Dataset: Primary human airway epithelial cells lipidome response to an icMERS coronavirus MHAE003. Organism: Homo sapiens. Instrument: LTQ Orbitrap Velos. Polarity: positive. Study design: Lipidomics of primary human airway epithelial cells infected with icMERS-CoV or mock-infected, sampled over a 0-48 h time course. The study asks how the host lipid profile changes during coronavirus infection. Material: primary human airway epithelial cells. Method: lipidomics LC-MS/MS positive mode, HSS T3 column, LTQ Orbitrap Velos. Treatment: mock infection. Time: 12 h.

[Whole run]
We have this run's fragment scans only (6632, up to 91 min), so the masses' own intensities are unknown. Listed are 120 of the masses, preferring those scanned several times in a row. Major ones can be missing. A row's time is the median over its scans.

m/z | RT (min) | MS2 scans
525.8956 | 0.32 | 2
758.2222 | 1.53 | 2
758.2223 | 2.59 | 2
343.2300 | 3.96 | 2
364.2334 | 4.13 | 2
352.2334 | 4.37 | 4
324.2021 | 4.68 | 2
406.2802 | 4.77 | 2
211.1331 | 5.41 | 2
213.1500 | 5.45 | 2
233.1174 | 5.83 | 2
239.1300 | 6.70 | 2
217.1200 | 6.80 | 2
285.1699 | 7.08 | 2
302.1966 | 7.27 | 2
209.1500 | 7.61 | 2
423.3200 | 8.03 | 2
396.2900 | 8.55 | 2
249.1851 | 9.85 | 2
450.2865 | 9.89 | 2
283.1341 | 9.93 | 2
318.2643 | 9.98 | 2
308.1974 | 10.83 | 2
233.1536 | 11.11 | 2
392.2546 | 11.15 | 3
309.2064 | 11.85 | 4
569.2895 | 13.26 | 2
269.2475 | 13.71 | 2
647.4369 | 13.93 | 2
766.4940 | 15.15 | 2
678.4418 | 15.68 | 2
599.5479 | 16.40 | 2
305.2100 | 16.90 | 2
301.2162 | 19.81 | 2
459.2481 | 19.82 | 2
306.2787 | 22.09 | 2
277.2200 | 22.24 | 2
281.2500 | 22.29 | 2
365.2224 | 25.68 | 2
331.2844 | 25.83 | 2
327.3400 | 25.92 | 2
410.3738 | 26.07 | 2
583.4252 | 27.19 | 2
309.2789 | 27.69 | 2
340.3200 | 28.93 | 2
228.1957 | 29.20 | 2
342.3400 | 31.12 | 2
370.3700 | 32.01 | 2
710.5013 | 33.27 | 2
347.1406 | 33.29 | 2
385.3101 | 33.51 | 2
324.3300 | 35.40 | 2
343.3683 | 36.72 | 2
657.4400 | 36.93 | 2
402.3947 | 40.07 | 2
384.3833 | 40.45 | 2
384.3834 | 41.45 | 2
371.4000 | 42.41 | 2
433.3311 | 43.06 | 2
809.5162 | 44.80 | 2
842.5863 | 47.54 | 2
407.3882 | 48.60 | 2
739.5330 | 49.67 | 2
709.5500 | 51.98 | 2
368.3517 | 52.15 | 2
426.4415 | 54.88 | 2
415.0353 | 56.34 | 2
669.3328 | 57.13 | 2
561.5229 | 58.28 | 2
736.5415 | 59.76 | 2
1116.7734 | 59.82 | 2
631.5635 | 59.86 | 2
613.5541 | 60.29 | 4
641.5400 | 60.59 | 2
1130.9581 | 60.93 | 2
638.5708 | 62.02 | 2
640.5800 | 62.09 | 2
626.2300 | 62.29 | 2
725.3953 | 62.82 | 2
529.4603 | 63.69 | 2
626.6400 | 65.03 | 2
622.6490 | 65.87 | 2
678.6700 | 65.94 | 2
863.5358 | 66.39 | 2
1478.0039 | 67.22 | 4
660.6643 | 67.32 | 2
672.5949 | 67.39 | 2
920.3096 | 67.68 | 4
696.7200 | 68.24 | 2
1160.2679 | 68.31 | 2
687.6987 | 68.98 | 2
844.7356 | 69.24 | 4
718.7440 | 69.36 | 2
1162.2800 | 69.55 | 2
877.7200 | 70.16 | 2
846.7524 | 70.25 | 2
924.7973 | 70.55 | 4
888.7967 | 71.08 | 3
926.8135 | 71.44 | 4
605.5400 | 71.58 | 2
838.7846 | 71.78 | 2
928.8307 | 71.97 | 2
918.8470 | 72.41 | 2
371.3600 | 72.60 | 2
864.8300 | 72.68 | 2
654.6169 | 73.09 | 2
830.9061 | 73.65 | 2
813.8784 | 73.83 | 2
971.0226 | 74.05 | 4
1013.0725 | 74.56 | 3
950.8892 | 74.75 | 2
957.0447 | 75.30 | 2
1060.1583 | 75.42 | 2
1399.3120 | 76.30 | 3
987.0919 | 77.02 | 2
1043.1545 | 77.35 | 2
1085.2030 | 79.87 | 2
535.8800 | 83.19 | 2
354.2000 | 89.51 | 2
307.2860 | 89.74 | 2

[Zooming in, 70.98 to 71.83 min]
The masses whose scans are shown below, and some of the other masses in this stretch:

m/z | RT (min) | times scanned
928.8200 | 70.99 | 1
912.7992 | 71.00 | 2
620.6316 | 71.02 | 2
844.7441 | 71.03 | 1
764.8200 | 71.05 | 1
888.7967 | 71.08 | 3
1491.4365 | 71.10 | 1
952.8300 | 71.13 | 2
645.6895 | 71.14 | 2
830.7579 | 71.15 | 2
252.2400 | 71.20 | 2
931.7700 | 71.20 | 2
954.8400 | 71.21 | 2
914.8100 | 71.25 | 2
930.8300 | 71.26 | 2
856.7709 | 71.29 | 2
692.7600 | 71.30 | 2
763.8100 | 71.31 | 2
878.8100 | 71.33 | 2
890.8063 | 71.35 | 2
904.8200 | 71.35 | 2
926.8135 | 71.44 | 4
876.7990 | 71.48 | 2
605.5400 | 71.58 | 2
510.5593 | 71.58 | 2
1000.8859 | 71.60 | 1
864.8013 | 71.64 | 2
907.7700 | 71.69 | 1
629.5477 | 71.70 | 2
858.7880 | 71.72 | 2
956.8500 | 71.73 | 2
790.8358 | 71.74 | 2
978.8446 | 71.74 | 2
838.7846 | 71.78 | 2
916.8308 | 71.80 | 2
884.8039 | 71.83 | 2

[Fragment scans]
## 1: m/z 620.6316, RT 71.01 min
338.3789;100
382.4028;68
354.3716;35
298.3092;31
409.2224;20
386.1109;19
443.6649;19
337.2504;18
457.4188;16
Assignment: Tentative composition C41H82NO2+.
Peaks:
- 298.3092: C19H40NO+
- 338.3789: C23H48N+
- 354.3716: C23H48NO+
- 382.4028: C25H52NO+

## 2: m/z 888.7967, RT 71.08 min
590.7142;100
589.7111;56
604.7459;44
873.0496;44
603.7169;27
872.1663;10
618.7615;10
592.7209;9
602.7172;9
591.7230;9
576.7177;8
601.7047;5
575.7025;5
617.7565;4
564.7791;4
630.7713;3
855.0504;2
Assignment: Ion formula C56H106NO6+; adduct and structure open. A better scan would help confirm this.

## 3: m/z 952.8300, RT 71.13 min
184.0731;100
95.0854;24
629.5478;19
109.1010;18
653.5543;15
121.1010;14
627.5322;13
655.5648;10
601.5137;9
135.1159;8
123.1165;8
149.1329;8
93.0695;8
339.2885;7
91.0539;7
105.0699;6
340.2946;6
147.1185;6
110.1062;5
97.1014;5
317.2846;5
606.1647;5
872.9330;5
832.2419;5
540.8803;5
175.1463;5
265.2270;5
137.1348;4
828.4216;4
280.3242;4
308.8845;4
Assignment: By mass alone: 149.1329 C11H17+, 123.1165 C9H15+, 121.1010 C9H13+, 109.1010 C8H13+, 105.0699 C8H9+, 97.1014 C7H13+, 95.0854 C7H11+, 93.0695 C7H9+, 91.0539 C7H7+. Formula: undetermined. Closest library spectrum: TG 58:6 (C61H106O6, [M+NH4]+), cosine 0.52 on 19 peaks; too weak to name it.

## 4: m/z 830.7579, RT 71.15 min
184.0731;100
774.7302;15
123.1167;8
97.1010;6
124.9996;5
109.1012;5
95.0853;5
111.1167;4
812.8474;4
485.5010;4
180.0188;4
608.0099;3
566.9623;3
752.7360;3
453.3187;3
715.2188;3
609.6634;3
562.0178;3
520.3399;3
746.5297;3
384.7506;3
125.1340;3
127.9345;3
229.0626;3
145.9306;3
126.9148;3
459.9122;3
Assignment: By mass alone: 123.1167 C9H15+, 109.1012 C8H13+, 97.1010 C7H13+, 95.0853 C7H11+. Formula: undetermined. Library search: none.

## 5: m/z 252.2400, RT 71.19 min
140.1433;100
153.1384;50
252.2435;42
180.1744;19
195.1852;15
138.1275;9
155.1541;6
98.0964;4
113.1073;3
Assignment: Ion C15H30N3+, likely [M+H]+ of C15H29N3; structure open.
Peaks:
- 138.1275: C9H16N+ loss of C6H14N2
- 140.1433: C9H18N+ loss of C6H12N2
- 153.1384: C9H17N2+ loss of C6H13N
- 155.1541: C9H19N2+ loss of C6H11N
- 180.1744: C12H22N+ loss of C3H8N2
- 195.1852: C12H23N2+ loss of C3H7N
- 252.2435: C15H30N3+ (precursor)

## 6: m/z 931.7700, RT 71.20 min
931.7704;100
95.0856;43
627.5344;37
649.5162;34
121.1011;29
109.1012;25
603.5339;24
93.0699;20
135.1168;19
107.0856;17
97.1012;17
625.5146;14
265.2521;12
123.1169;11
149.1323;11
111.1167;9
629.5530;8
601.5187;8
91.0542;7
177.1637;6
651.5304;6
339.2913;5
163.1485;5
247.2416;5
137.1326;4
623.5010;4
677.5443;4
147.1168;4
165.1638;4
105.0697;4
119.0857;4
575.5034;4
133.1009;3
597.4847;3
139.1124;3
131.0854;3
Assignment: Tentative composition C59H104NaO6+. Likely class: Glycerolipids.
Peaks:
- 91.0542: C7H7+
- 93.0699: C7H9+
- 95.0856: C7H11+
- 97.1012: C7H13+
- 105.0697: C8H9+
- 107.0856: C8H11+
- 109.1012: C8H13+
- 111.1167: C8H15+
- 119.0857: C9H11+
- 121.1011: C9H13+
- 123.1169: C9H15+
- 131.0854: C10H11+
- 133.1009: C10H13+
- 135.1168: C10H15+
- 137.1326: C10H17+
- 139.1124: C9H15O+
- 147.1168: C11H15+
- 149.1323: C11H17+
- 163.1485: C12H19+
- 165.1638: C12H21+
- 177.1637: C13H21+
- 247.2416: C18H31+
- 339.2913: C21H39O3+
- 629.5530: C41H73O4+
- 677.5443: C43H74NaO4+
- 931.7704: C59H104NaO6+ (precursor)

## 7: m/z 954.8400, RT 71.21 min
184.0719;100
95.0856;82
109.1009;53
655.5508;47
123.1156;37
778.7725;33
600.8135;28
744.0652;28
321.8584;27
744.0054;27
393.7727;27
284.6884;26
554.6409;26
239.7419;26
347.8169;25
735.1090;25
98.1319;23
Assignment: By mass alone: 109.1009 C8H13+, 95.0856 C7H11+. Formula: undetermined. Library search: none.

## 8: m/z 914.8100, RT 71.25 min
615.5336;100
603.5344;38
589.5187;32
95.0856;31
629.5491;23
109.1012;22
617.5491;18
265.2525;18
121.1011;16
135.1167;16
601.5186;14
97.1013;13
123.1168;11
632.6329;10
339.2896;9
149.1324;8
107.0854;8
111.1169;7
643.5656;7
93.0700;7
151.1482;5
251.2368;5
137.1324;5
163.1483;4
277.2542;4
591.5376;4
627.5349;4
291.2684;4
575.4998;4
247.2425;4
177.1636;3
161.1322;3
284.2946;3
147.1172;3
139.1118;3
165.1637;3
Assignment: [M+NH4]+ of TG 55:4, C58H104O6 (rule-based lipid annotation). Only the total of carbons and double bonds is known.
Peaks:
- 93.0700: C7H9+
- 95.0856: C7H11+
- 97.1013: C7H13+
- 107.0854: C8H11+
- 109.1012: C8H13+
- 111.1169: C8H15+
- 121.1011: C9H13+
- 123.1168: C9H15+
- 135.1167: C10H15+
- 137.1324: C10H17+
- 149.1324: C11H17+
- 151.1482: C11H19+
- 163.1483: C12H19+
- 251.2368: C17H31O+
- 265.2525: C18H33O+
- 277.2542: C19H33O+
- 339.2896: C21H39O3+
- 589.5187: C38H69O4+
- 591.5376: C38H71O4+
- 601.5186: C39H69O4+
- 603.5344: C39H71O4+
- 615.5336: C40H71O4+
- 617.5491: C40H73O4+
- 627.5349: C41H71O4+
- 629.5491: C41H73O4+
- 632.6329: C42H82NO2+
- 643.5656: C42H75O4+

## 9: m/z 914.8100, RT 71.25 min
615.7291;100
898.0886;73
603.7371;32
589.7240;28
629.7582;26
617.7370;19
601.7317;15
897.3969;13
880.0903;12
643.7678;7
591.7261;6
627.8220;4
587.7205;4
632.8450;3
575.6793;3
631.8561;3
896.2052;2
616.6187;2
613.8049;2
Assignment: Tentative composition C58H108NO6+. A better scan would help confirm this.

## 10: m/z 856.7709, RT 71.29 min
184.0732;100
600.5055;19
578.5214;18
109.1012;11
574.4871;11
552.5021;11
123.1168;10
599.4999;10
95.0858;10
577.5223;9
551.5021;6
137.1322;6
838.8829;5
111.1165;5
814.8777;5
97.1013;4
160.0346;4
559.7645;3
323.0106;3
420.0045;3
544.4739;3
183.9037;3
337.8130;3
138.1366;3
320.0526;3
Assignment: By mass alone: 137.1322 C10H17+, 123.1168 C9H15+, 111.1165 C8H15+, 109.1012 C8H13+, 95.0858 C7H11+. Formula: undetermined. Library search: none.

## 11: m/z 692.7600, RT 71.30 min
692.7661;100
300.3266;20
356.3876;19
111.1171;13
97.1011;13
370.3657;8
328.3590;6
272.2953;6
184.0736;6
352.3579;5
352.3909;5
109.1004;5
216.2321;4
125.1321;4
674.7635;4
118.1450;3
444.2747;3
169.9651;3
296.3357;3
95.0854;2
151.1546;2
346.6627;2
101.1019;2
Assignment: Likely inorganic or metal-containing ion. A better scan would help confirm this.

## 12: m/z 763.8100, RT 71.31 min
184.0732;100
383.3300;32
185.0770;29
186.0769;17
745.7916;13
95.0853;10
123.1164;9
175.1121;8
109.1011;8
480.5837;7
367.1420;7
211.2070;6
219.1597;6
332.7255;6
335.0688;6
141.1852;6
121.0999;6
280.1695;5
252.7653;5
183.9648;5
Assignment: By mass alone: 123.1164 C9H15+, 109.1011 C8H13+, 95.0853 C7H11+. Formula: undetermined. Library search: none.

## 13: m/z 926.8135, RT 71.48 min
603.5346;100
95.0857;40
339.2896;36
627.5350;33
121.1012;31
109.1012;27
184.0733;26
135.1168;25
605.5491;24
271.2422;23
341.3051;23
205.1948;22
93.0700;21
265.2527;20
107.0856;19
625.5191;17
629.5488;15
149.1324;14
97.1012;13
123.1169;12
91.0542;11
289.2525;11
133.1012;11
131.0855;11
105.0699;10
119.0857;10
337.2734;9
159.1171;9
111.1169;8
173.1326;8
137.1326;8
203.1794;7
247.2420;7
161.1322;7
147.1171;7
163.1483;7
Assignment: triacylglycerol; TG 56:5; C59H104O6; [M+NH4]+.
Peaks:
- 91.0542: C7H7+
- 93.0700: C7H9+
- 95.0857: C7H11+
- 97.1012: C7H13+
- 105.0699: C8H9+
- 107.0856: C8H11+
- 109.1012: C8H13+
- 111.1169: C8H15+
- 119.0857: C9H11+
- 121.1012: C9H13+
- 123.1169: C9H15+
- 131.0855: C10H11+
- 133.1012: C10H13+
- 135.1168: C10H15+
- 137.1326: C10H17+
- 147.1171: C11H15+
- 149.1324: C11H17+
- 159.1171: C12H15+
- 161.1322: C12H17+
- 163.1483: C12H19+
- 173.1326: C13H17+
- 203.1794: C15H23+
- 205.1948: C15H25+
- 247.2420: C18H31+
- 265.2527: C18H33O+
- 271.2422: C20H31+
- 289.2525: C20H33O+
- 337.2734: C21H37O3+
- 339.2896: C21H39O3+
- 341.3051: C21H41O3+
- 603.5346: C39H71O4+
- 605.5491: C39H73O4+
- 625.5191: C41H69O4+
- 627.5350: C41H71O4+
- 629.5488: C41H73O4+

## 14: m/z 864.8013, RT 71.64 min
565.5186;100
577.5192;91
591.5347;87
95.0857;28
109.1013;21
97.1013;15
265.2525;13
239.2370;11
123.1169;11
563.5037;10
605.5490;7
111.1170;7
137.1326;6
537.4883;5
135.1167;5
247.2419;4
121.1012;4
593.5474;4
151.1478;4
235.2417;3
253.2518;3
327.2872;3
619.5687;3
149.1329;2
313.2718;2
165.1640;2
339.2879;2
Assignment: triacylglycerol; TG 51:1; C54H102O6; [M+NH4]+. Only the total of carbons and double bonds is known.
Peaks:
- 95.0857: C7H11+
- 97.1013: C7H13+
- 109.1013: C8H13+
- 111.1170: C8H15+
- 121.1012: C9H13+
- 123.1169: C9H15+
- 135.1167: C10H15+
- 137.1326: C10H17+
- 151.1478: C11H19+
- 239.2370: C16H31O+
- 247.2419: C18H31+
- 265.2525: C18H33O+
- 537.4883: C34H65O4+
- 563.5037: C36H67O4+
- 565.5186: C36H69O4+
- 577.5192: C37H69O4+
- 591.5347: C38H71O4+
- 593.5474: C38H73O4+
- 605.5490: C39H73O4+

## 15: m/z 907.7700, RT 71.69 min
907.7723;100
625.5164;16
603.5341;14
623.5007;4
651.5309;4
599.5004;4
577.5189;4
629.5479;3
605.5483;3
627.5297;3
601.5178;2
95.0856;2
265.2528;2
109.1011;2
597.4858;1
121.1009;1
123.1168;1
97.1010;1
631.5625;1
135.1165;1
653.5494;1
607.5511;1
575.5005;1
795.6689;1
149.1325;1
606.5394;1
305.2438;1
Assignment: Ion C57H104NaO6+, likely [M+Na]+ of C57H104O6; structure open. Likely class: Glycerolipids.
Peaks:
- 95.0856: C7H11+
- 97.1010: C7H13+
- 109.1011: C8H13+
- 121.1009: C9H13+
- 123.1168: C9H15+
- 135.1165: C10H15+
- 265.2528: C18H33O+
- 623.5007: C39H68NaO4+
- 627.5297: C39H72NaO4+
- 651.5309: C41H72NaO4+
- 907.7723: C57H104NaO6+ (precursor)

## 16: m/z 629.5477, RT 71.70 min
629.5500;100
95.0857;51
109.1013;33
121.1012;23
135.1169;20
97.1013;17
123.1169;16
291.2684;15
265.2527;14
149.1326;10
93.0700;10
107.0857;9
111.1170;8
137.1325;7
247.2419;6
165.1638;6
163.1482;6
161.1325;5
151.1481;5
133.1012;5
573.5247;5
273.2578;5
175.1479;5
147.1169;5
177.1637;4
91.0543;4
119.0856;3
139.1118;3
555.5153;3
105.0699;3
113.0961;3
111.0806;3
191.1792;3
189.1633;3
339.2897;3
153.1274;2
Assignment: Tentative composition C41H73O4+.
Peaks:
- 91.0543: C7H7+
- 93.0700: C7H9+
- 95.0857: C7H11+
- 97.1013: C7H13+
- 105.0699: C8H9+
- 107.0857: C8H11+
- 109.1013: C8H13+
- 111.0806: C7H11O+
- 111.1170: C8H15+
- 113.0961: C7H13O+
- 119.0856: C9H11+
- 121.1012: C9H13+
- 123.1169: C9H15+
- 133.1012: C10H13+
- 135.1169: C10H15+
- 137.1325: C10H17+
- 139.1118: C9H15O+
- 147.1169: C11H15+
- 149.1326: C11H17+
- 151.1481: C11H19+
- 153.1274: C10H17O+
- 161.1325: C12H17+
- 163.1482: C12H19+
- 165.1638: C12H21+
- 175.1479: C13H19+
- 177.1637: C13H21+
- 189.1633: C14H21+
- 191.1792: C14H23+
- 247.2419: C18H31+
- 265.2527: C18H33O+
- 273.2578: C20H33+
- 291.2684: C20H35O+
- 339.2897: C21H39O3+
- 555.5153: C38H67O2+ loss of C3H6O2
- 573.5247: C38H69O3+ loss of C3H4O
- 629.5500: C41H73O4+ (precursor)

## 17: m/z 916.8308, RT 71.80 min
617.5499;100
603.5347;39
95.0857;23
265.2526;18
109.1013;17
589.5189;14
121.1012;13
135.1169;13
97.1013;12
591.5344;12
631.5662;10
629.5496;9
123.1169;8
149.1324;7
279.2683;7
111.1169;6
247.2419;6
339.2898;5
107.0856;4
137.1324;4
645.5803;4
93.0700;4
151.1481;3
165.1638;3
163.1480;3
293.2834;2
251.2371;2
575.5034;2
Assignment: Lipid: TG 55:3 (C58H106O6, [M+NH4]+).
Peaks:
- 95.0857: C7H11+
- 97.1013: C7H13+
- 107.0856: C8H11+
- 109.1013: C8H13+
- 111.1169: C8H15+
- 121.1012: C9H13+
- 123.1169: C9H15+
- 135.1169: C10H15+
- 137.1324: C10H17+
- 149.1324: C11H17+
- 247.2419: C18H31+
- 265.2526: C18H33O+
- 279.2683: C19H35O+
- 339.2898: C21H39O3+
- 589.5189: C38H69O4+
- 591.5344: C38H71O4+
- 603.5347: C39H71O4+
- 617.5499: C40H73O4+
- 629.5496: C41H73O4+
- 631.5662: C41H75O4+
- 645.5803: C42H77O4+

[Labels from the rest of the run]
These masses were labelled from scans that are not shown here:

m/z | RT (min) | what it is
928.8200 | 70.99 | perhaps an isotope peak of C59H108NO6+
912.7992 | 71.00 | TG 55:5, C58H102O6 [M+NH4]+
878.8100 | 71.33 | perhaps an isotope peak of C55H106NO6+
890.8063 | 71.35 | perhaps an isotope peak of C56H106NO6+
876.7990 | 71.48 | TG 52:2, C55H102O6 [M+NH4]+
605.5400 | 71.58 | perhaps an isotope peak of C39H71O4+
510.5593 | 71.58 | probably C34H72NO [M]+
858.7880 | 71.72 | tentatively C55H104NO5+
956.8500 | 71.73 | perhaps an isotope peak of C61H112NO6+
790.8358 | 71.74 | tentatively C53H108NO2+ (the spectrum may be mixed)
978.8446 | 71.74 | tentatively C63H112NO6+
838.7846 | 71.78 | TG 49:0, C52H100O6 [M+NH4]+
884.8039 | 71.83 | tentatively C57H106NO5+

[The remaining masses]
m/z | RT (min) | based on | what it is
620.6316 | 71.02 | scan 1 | tentatively C41H82NO2+
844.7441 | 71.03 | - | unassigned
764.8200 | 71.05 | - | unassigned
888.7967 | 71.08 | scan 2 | probably C56H106NO6+
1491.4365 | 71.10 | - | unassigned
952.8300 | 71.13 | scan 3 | unassigned
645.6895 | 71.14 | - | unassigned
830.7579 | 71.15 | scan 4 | unassigned
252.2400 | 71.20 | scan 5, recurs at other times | probably C15H29N3 [M+H]+ (perhaps background, or a peak's tail)
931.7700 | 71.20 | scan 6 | tentatively C59H104NaO6+
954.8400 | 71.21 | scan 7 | unassigned
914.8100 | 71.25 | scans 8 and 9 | TG 55:4, C58H104O6 [M+NH4]+
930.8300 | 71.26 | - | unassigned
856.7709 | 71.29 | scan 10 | unassigned
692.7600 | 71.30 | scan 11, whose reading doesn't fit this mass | unassigned
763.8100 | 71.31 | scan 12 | unassigned
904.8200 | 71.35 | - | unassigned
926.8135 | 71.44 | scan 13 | TG 56:5, C59H104O6 [M+NH4]+
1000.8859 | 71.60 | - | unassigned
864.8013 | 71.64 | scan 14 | TG 51:1, C54H102O6 [M+NH4]+
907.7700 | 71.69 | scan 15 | probably C57H104O6 [M+Na]+
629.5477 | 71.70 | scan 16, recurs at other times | tentatively C41H73O4+ (perhaps background, or a peak's tail)
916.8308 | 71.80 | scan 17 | TG 55:3, C58H106O6 [M+NH4]+